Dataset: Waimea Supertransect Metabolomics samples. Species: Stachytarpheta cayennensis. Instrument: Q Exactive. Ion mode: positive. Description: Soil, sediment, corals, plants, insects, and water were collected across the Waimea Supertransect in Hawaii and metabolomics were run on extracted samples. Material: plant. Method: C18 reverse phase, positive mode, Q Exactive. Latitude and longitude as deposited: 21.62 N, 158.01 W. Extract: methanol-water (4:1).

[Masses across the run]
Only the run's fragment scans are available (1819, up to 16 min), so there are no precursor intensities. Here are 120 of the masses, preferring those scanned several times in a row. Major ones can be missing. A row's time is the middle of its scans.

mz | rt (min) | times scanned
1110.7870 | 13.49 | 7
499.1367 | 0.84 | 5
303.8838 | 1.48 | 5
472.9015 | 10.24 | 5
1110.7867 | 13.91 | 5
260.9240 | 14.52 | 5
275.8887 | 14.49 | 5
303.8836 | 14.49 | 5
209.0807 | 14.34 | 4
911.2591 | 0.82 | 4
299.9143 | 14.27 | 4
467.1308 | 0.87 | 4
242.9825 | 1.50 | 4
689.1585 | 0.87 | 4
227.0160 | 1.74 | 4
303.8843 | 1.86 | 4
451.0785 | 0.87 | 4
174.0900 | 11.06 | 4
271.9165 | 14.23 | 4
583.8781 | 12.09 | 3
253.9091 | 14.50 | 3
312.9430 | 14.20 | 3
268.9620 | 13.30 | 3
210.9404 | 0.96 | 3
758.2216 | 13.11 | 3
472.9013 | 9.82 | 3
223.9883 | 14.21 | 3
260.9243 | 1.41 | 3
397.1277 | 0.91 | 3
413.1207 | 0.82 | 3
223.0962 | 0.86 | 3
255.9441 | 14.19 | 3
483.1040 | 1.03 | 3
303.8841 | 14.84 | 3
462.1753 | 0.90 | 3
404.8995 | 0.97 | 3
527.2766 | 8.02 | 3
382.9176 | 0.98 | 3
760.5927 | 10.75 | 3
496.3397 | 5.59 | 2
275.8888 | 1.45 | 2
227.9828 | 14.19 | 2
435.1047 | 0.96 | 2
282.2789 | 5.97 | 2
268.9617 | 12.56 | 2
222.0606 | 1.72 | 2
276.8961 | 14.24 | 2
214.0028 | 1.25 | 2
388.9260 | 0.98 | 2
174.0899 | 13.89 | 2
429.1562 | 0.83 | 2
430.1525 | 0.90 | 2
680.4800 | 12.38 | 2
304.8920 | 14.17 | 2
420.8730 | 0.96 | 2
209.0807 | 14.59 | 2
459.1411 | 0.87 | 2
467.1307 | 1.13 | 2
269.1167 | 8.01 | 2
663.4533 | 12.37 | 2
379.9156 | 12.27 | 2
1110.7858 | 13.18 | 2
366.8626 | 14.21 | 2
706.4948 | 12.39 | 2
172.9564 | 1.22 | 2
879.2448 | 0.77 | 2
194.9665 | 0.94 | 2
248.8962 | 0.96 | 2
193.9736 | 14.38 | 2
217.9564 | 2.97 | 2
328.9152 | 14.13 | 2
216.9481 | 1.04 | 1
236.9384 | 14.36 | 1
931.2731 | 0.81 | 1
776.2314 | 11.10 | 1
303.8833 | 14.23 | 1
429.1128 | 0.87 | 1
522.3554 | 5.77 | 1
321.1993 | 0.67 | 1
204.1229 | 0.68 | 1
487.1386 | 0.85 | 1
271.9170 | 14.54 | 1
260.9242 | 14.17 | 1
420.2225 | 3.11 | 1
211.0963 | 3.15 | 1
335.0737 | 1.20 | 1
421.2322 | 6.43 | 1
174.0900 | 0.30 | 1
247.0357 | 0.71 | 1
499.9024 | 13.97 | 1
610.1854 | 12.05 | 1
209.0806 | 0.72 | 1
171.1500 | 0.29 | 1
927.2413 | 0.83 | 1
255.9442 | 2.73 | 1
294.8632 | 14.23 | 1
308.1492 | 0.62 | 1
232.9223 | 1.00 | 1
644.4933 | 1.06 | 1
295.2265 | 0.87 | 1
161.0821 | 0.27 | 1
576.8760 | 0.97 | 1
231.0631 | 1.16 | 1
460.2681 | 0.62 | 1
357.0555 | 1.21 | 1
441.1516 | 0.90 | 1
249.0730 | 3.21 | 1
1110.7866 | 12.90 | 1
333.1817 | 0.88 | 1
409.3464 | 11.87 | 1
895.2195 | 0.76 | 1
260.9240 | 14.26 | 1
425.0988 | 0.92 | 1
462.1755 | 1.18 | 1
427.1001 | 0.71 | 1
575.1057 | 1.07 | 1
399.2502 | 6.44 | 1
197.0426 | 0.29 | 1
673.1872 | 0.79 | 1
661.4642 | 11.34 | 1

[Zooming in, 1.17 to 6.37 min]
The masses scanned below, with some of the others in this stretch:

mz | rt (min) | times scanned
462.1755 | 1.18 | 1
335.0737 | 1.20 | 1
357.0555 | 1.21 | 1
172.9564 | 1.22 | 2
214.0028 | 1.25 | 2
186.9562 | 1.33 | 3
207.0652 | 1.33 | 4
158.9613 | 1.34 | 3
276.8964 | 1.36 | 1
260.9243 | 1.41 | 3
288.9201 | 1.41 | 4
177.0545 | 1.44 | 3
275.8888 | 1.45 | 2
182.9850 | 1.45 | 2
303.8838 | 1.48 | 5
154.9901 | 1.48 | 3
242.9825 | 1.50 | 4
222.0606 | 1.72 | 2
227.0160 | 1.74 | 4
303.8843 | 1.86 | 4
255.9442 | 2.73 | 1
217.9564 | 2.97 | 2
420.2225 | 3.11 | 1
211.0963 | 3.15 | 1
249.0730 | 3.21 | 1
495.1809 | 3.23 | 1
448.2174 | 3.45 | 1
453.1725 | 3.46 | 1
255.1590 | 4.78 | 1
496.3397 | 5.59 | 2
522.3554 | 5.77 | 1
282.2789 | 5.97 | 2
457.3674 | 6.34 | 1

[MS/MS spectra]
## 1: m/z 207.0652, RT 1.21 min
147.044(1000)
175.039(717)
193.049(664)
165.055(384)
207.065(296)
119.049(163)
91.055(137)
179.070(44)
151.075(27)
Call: Ion formula C11H11O4+; adduct and structure open. Estimated probability 1.00.
Fragment ions:
m/z 207.065 C11H11O4+ precursor
m/z 193.049 C10H9O4+ (CH2 lost)
m/z 179.070 C10H11O3+ (CO lost)
m/z 175.039 C10H7O3+ (CH4O lost)
m/z 165.055 C9H9O3+ (C2H2O lost)
m/z 147.044 C9H7O2+ (C2H4O2 lost)
m/z 119.049 C8H7O+ (C3H4O3 lost)
m/z 91.055 C7H7+

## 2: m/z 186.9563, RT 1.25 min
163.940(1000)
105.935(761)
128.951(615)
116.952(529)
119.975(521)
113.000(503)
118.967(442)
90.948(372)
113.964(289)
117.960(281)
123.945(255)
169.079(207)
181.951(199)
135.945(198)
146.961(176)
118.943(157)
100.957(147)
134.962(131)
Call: Reads as inorganic or metal-containing ion. Estimated probability 0.80.

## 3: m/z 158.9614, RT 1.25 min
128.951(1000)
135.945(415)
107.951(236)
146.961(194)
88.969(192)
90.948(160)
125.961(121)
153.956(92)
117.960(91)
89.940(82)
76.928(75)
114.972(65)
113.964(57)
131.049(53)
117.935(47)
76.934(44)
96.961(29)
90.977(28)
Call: Reads as salt cluster ion. Estimated probability 0.80.

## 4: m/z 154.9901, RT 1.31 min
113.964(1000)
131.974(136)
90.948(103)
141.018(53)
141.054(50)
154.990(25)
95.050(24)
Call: Probably not a sample metabolite as such: iron adduct ion, FeC4H7N2O+. Estimated probability 0.86.

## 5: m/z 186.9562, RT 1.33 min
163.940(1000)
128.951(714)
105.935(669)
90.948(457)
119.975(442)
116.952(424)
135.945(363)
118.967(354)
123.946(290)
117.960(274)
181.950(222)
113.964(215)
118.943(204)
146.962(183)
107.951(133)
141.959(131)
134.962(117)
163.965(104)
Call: Reads as inorganic or metal-containing ion. Estimated probability 0.80.

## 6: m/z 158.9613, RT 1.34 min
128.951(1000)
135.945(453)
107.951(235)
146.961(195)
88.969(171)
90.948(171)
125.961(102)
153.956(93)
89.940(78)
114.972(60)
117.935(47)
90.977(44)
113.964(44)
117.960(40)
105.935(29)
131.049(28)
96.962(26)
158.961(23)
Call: Reads as salt cluster ion. Estimated probability 0.80.

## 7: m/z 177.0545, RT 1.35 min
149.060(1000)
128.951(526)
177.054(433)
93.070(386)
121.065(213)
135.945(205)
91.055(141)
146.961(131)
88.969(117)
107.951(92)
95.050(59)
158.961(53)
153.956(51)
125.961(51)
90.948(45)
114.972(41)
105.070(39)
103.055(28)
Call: Tentative composition C10H9O3+. Estimated probability 0.72.
Fragment ions:
m/z 177.054 C10H9O3+ precursor
m/z 149.060 C9H9O2+ (CO lost)
m/z 121.065 C8H9O+ (C2O2 lost)
m/z 95.050 C6H7O+ (C4H2O2 lost)
m/z 93.070 C7H9+ (C3O3 lost)
m/z 91.055 C7H7+ (C3H2O3 lost)

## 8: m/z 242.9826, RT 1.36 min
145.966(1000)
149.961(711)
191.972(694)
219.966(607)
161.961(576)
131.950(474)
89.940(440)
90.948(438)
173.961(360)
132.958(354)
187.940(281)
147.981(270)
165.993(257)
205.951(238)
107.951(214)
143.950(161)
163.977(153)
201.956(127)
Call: Reads as inorganic or metal-containing ion. Estimated probability 0.80.

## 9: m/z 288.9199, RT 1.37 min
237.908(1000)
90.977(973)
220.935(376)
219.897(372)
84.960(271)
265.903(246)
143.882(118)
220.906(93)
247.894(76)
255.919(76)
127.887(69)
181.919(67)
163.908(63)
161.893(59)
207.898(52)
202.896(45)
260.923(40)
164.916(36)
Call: Reads as inorganic or metal-containing ion. Estimated probability 0.80.

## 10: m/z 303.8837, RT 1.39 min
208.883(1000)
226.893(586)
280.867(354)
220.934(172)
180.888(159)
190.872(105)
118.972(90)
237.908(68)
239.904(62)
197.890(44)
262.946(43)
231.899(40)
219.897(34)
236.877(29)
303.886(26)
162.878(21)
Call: Reads as inorganic or metal-containing ion. Estimated probability 0.80.

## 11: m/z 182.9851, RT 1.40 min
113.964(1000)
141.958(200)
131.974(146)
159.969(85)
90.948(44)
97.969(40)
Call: Reads as inorganic or metal-containing ion. Estimated probability 0.80.

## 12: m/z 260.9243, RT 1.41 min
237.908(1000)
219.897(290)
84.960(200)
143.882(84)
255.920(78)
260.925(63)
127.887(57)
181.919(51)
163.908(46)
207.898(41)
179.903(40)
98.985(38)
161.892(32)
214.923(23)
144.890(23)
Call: Reads as inorganic or metal-containing ion. Estimated probability 0.80.

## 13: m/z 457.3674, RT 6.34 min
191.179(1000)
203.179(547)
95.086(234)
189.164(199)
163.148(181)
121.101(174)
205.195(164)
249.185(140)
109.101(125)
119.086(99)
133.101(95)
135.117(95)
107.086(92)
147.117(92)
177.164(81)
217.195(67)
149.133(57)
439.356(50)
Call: [M+H]+ of C30H48O3; a weak lead is Oleanolic acid, CC1(C)CCC2(C(=O)O)CCC3(C)C(=CCC4C5(C)CCC(O)C(C)(C)C5CCC43C)C2C1 or something close to it. Estimated probability 0.67. Class: Prenol lipids.
Chance of each structure for C30H48O3 [M+H]+:
Oleanolic acid, CC1(C)CCC2(C(=O)O)CCC3(C)C(=CCC4C5(C)CCC(O)C(C)(C)C5CCC43C)C2C1, p=0.10
Ursolic acid, CC1CCC2(C(=O)O)CCC3(C)C(=CCC4C5(C)CCC(O)C(C)(C)C5CCC43C)C2C1C, p=0.10
Katonic acid, CC1(C(=O)O)CCC2(C)CCC3(C)C(=CCC4C5(C)CCC(O)C(C)(C)C5CCC43C)C2C1, p=0.07
Ursolic acid (Malol), CC1CC(C(=O)O)C2CCC3(C)C(=CCC4C5(C)CCC(O)C(C)(C)C5CCC43C)C2C1C, p=0.05
Oleanolic Acid (Caryophyllin), CC1(C)CC(C(=O)O)C2CCC3(C)C(=CCC4C5(C)CCC(O)C(C)(C)C5CCC43C)C2C1, p=0.05
other, p=0.63
Fragment ions:
m/z 249.185 C16H25O2+
m/z 217.195 C16H25+
m/z 205.195 C15H25+
m/z 203.179 C15H23+
m/z 191.179 C14H23+
m/z 189.164 C14H21+
m/z 177.164 C13H21+
m/z 163.148 C12H19+
m/z 149.133 C11H17+
m/z 147.117 C11H15+
m/z 135.117 C10H15+
m/z 133.101 C10H13+
m/z 121.101 C9H13+
m/z 119.086 C9H11+
m/z 109.101 C8H13+
m/z 107.086 C8H11+
m/z 95.086 C7H11+

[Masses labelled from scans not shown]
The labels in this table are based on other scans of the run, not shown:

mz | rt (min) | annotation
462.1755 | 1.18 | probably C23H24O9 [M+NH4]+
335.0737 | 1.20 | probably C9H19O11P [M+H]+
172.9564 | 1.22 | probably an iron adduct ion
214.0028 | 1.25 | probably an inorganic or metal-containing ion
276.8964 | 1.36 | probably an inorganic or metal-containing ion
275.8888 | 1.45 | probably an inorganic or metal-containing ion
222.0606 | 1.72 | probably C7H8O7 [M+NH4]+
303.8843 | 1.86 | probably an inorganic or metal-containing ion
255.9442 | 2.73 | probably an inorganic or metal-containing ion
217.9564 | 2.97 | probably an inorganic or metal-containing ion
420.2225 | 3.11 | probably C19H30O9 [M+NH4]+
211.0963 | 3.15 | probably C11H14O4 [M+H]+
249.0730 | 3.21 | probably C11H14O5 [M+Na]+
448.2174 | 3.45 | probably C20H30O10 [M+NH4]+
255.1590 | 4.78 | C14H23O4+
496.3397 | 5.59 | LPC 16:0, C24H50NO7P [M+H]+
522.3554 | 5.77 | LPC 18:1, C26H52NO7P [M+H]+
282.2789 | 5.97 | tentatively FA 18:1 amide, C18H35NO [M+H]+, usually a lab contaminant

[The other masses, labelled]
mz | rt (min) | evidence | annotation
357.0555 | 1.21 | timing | probably [M+Na]+ of the molecule that gives 335.0737 (C9H19O11P)
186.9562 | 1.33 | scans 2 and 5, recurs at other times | probably an inorganic or metal-containing ion (perhaps background, or a peak's tail)
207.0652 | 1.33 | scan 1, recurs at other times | C11H11O4+ (perhaps background, or a peak's tail)
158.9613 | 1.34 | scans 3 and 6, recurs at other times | probably a salt cluster ion (perhaps background, or a peak's tail)
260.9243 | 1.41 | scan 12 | probably an inorganic or metal-containing ion
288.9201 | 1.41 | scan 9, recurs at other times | probably an inorganic or metal-containing ion (perhaps background, or a peak's tail)
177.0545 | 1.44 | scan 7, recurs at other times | tentatively C10H9O3+ (perhaps background, or a peak's tail)
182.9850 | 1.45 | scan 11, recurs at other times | probably an inorganic or metal-containing ion (perhaps background, or a peak's tail)
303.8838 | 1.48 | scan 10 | probably an inorganic or metal-containing ion
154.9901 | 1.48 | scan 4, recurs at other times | probably an iron adduct ion (perhaps background, or a peak's tail)
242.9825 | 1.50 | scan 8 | probably an inorganic or metal-containing ion
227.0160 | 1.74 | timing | probably [M+Na]+ of the molecule that gives 222.0606 (C7H8O7)
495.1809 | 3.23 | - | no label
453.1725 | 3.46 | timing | probably [M+Na]+ of the molecule that gives 448.2174 (C20H30O10)
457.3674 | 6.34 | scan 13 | tentatively Oleanolic acid or an isomer, C30H48O3 [M+H]+

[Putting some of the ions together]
- At 1.20 min, 2 masses probably come from one molecule, C9H19O11P: 335.0737 [M+H]+ and 357.0555 [M+Na]+.
- At 1.72 min, 2 masses probably come from one molecule, C7H8O7: 222.0606 [M+NH4]+ and 227.0160 [M+Na]+.
- At 3.45 min, 2 masses probably come from one molecule, C20H30O10: 448.2174 [M+NH4]+ and 453.1725 [M+Na]+.